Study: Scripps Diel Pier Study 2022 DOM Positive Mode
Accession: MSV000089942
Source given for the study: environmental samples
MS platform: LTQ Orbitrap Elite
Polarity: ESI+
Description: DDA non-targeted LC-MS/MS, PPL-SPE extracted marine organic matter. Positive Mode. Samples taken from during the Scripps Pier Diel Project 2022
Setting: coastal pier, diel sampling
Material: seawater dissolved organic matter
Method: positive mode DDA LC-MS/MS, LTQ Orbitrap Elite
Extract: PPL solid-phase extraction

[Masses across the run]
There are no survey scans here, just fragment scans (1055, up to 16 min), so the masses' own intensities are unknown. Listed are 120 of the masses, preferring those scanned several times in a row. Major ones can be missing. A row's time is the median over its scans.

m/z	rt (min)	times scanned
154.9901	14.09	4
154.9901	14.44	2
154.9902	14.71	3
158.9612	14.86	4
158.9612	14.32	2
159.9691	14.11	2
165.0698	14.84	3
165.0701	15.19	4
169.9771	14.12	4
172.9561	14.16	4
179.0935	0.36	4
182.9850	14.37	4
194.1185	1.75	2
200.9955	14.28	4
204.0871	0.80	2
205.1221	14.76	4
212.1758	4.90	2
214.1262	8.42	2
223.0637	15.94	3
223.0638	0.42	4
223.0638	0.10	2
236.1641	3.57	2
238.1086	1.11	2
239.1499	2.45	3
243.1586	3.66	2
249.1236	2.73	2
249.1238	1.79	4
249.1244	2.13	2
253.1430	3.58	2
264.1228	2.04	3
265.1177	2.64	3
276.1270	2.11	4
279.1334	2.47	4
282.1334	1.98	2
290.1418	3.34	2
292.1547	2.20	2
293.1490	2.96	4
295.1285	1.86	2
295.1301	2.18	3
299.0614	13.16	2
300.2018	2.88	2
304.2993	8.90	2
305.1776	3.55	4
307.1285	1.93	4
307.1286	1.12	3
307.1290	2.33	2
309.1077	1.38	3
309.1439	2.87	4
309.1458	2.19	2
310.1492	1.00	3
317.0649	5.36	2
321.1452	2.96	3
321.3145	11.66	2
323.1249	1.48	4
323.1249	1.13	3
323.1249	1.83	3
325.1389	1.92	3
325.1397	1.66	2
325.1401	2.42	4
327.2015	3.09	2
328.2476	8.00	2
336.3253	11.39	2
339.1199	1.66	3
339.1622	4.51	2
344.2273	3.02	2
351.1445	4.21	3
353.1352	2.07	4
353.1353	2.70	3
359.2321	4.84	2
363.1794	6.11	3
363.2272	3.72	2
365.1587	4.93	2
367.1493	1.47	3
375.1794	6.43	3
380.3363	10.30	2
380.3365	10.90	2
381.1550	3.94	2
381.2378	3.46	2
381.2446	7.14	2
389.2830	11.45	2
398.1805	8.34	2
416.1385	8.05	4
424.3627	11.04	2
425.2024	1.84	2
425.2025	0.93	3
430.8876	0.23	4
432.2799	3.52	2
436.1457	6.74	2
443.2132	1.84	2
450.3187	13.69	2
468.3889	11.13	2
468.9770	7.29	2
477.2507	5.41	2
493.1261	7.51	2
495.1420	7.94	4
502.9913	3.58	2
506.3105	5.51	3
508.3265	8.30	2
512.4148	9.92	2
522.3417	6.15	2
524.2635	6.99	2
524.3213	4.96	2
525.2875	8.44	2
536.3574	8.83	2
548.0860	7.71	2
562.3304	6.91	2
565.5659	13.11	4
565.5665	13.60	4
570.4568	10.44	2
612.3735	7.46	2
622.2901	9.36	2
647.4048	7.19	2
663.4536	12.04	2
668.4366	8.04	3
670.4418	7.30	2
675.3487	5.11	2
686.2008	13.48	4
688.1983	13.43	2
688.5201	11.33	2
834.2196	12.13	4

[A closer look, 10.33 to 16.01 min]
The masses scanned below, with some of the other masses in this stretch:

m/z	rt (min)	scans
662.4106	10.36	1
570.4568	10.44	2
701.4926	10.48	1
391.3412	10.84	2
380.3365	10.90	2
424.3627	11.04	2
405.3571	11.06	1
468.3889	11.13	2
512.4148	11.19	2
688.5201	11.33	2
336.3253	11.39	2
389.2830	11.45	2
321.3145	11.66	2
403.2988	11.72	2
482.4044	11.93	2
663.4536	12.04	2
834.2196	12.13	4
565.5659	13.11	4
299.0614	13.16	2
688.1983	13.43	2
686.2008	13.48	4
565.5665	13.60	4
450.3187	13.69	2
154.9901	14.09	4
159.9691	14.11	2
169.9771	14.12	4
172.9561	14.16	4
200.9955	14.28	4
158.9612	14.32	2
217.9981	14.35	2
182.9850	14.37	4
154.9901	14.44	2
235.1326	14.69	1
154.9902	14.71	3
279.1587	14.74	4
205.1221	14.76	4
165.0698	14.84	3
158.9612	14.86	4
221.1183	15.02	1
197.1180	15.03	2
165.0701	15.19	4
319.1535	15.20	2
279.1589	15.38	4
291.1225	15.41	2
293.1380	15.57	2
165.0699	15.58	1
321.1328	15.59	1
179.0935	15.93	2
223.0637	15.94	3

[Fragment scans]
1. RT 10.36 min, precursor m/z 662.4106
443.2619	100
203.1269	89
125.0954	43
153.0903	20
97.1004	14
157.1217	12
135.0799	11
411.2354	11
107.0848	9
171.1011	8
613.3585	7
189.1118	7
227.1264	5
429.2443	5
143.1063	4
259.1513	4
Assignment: Likely formula C33H56O12 ([M+NH4]+, ion C33H60NO12+). Confidence 0.99.
Candidates for C33H56O12 [M+NH4]+, with the chance of each: COC(=O)CCCCCCCC(=O)OCC(COC(=O)CCCCCCCC(=O)OC)OC(=O)CCCCCCCC(=O)OC (in silico): 17%; none of these: 83%

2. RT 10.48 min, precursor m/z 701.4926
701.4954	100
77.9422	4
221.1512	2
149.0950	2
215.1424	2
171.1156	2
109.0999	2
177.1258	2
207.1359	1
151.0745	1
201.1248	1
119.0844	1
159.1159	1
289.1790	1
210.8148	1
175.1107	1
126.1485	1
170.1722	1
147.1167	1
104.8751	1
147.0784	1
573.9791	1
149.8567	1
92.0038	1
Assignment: By mass alone: 171.1156 C13H15+, 159.1159 C12H15+, 151.0745 C9H11O2+, 149.0950 C10H13O+.

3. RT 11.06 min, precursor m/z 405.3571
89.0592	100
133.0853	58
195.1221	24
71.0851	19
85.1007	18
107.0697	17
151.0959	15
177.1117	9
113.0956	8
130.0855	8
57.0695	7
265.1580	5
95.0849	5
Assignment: Tentatively 2-[2-[2-(2-pentadecoxyethoxy)ethoxy]ethoxy]ethanol, CCCCCCCCCCCCCCCOCCOCCOCCOCCO or a related isomer (C23H48O5, [M+H]+). Confidence 0.68. Class: Organooxygen compounds.

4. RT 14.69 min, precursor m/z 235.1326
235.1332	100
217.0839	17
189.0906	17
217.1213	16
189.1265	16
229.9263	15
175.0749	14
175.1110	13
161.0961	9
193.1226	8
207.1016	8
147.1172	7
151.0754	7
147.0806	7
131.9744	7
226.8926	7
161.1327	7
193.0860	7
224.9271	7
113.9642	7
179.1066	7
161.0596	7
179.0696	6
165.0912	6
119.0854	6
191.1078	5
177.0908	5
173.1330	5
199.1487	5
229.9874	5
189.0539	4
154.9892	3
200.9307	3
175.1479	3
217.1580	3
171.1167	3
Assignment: Mass differences fit H2O to 217.1213, CH2O2 to 189.1265, C2H6O to 189.0906, C2H4O2 to 175.1110. Likely formula C14H18O3 ([M+H]+, ion C14H19O3+). Confidence 0.77.

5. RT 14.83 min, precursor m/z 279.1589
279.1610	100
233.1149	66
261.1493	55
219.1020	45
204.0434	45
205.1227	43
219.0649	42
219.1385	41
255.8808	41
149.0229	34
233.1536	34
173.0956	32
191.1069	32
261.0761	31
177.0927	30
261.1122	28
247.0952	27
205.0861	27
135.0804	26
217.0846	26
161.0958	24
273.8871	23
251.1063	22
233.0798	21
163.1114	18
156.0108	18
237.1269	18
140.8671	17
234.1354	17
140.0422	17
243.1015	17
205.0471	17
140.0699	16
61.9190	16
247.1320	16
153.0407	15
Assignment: Mass differences fit CH4O to 247.1320, CH2O2 to 233.1536. Composition C16H23O4+; not identified further.

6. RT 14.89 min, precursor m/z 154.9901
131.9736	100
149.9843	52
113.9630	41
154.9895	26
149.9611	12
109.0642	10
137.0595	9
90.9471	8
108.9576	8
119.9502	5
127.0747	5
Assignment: Likely inorganic or metal-containing ion. Confidence 0.80.

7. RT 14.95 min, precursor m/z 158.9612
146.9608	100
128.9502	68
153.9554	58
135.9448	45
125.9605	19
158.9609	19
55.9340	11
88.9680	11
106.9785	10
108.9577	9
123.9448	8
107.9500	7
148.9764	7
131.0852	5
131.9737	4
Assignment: Likely inorganic or metal-containing ion. Confidence 0.80.

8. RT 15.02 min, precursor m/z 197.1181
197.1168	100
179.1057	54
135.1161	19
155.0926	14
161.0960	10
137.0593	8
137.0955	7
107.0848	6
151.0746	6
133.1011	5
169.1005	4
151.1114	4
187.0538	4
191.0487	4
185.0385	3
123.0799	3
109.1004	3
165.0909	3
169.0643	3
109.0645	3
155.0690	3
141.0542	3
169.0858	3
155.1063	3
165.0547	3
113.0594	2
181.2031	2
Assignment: Mass differences fit 2 H2O to 161.0960, C2H4O2 to 137.0955. By mass alone: 151.0746 C9H11O2+, 137.0955 C9H13O+, 137.0593 C8H9O2+, 135.1161 C10H15+, 107.0848 C8H11+.

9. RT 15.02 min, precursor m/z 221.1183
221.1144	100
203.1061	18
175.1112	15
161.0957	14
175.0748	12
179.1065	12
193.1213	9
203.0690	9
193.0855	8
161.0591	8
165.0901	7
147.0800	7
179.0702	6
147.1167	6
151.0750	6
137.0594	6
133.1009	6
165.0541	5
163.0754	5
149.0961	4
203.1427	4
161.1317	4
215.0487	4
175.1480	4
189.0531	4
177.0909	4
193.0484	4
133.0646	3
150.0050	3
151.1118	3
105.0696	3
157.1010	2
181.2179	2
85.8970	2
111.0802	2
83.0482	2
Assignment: Mass differences fit H2O to 203.1061, C2H2O to 179.1065, CH2O2 to 175.1112, C2H4O2 to 161.0957. By mass alone: 161.1317 C12H17+, 151.0750 C9H11O2+, 137.0594 C8H9O2+, 133.1009 C10H13+, 105.0696 C8H9+.

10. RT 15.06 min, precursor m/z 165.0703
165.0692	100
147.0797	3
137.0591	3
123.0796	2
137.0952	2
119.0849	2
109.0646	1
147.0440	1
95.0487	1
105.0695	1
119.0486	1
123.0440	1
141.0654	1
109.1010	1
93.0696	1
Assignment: No confident match or formula.

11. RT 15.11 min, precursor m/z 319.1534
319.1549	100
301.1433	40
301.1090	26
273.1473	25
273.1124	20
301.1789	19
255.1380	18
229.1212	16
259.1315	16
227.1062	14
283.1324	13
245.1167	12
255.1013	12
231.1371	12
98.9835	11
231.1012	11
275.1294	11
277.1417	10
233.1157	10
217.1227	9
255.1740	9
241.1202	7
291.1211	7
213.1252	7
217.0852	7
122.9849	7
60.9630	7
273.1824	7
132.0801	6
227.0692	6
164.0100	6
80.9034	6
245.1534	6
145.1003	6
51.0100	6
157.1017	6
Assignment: Mass differences fit 2 H2O to 283.1324, C2H2O to 277.1417, CH2O2 to 273.1473, C2H4O2 to 259.1315. By mass alone: 145.1003 C11H13+, 132.0801 C9H10N+.

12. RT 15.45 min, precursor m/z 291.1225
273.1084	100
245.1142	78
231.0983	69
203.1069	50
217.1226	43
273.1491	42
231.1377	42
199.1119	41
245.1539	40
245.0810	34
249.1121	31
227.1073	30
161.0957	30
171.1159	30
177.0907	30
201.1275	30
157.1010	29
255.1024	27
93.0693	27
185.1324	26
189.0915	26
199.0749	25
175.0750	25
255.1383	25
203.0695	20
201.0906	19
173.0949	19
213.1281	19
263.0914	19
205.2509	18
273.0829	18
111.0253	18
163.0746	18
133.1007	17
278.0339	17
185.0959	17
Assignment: Mass differences fit C2H4 to 263.0914, C2H2O to 249.1121, C2H6O to 245.0810, C2H2O3 to 217.1226. By mass alone: 173.0949 C12H13O+, 171.1159 C13H15+, 133.1007 C10H13+, 93.0693 C7H9+.

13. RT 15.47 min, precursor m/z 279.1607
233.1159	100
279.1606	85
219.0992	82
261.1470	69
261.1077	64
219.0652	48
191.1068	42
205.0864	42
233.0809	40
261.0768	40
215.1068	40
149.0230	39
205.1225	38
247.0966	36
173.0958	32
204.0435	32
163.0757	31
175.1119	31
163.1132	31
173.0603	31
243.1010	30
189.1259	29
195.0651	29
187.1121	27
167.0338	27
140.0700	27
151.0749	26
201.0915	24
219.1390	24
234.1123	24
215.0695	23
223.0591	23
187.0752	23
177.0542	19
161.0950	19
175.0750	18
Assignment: Mass differences fit C2H4O2 to 219.1390.

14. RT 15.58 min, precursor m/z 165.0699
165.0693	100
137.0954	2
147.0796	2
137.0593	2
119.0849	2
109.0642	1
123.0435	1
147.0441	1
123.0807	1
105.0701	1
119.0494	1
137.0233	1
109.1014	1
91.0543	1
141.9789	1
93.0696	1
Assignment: Unassigned.

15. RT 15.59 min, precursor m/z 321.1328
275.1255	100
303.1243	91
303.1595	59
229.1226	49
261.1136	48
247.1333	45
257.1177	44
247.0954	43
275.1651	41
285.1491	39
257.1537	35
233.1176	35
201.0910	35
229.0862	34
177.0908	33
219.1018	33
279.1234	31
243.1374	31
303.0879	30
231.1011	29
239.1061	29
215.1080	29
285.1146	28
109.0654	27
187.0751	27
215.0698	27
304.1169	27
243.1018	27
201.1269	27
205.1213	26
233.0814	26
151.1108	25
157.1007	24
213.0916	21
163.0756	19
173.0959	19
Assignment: Mass differences fit CH2O2 to 275.1255. By mass alone: 157.1007 C12H13+, 151.1108 C10H15O+.

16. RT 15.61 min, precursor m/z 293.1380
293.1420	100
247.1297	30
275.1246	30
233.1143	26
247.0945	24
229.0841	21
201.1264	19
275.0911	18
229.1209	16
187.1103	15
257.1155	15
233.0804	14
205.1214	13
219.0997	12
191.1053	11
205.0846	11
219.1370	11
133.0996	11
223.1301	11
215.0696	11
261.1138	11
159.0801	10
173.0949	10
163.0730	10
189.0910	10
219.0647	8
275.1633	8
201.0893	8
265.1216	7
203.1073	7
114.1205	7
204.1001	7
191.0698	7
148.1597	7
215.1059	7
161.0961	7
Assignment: Mass differences fit 2 H2O to 257.1155, C2H6O to 247.0945, CH2O2 + H2O to 229.1209, C2H2O3 to 219.1370. By mass alone: 173.0949 C12H13O+.

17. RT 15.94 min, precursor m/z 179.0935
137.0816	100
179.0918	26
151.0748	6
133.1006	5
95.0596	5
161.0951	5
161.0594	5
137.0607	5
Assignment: Mass differences fit C2H2O to 137.0816. By mass alone: 151.0748 C9H11O2+, 137.0816 C6H9N4+, 133.1006 C10H13+.

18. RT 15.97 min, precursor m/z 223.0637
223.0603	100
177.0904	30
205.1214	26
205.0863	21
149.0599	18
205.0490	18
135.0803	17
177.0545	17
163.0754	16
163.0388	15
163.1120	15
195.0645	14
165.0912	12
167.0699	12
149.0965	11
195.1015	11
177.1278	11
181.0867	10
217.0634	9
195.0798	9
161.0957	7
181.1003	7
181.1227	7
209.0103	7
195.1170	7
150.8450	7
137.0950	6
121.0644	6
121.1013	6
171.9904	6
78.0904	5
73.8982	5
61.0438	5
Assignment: Probably not a sample metabolite as such: calcium adduct ion, CaC10H15O3+. Confidence 0.66.

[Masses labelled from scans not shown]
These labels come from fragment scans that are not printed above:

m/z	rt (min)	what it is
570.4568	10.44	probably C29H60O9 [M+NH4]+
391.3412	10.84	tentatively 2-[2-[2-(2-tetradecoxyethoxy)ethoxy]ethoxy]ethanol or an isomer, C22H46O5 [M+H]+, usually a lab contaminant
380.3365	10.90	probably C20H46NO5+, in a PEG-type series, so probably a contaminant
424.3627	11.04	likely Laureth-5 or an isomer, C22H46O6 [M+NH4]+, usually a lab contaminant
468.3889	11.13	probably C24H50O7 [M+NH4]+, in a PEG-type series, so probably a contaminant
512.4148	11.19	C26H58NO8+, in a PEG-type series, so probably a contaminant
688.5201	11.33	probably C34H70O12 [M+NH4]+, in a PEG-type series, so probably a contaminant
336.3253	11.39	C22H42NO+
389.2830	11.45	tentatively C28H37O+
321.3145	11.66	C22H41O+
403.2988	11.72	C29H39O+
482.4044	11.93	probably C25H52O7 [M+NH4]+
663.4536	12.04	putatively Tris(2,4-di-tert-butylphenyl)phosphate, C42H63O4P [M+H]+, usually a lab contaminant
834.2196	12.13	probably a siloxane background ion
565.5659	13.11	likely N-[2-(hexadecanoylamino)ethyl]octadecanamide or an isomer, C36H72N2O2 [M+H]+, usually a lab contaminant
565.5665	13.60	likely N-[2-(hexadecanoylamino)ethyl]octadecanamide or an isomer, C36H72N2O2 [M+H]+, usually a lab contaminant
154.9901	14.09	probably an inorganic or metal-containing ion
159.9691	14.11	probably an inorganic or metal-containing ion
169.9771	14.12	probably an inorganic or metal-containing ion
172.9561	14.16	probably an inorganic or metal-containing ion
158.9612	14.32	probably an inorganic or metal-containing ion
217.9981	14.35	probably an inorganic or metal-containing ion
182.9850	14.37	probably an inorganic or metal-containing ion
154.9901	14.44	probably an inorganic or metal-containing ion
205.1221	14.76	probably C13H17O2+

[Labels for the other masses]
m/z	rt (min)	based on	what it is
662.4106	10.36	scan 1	probably C33H56O12 [M+NH4]+
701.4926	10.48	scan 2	unknown
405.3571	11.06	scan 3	tentatively 2-[2-[2-(2-pentadecoxyethoxy)ethoxy]ethoxy]ethanol or an isomer, C23H48O5 [M+H]+, usually a lab contaminant
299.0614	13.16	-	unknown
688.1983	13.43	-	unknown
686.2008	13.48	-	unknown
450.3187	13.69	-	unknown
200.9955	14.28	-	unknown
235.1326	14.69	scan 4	probably C14H18O3 [M+H]+
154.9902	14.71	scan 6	probably an inorganic or metal-containing ion
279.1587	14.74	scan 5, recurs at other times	probably C16H23O4+ (perhaps background, or a peak's tail)
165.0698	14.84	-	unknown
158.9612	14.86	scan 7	probably an inorganic or metal-containing ion
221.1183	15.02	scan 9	unknown
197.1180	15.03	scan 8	unknown
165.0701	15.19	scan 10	unknown
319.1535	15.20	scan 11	unknown
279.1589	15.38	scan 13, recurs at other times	unknown (perhaps background, or a peak's tail)
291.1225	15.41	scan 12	unknown
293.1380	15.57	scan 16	unknown
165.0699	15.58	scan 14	unknown
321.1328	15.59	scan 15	unknown
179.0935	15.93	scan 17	unknown
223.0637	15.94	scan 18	probably a calcium adduct ion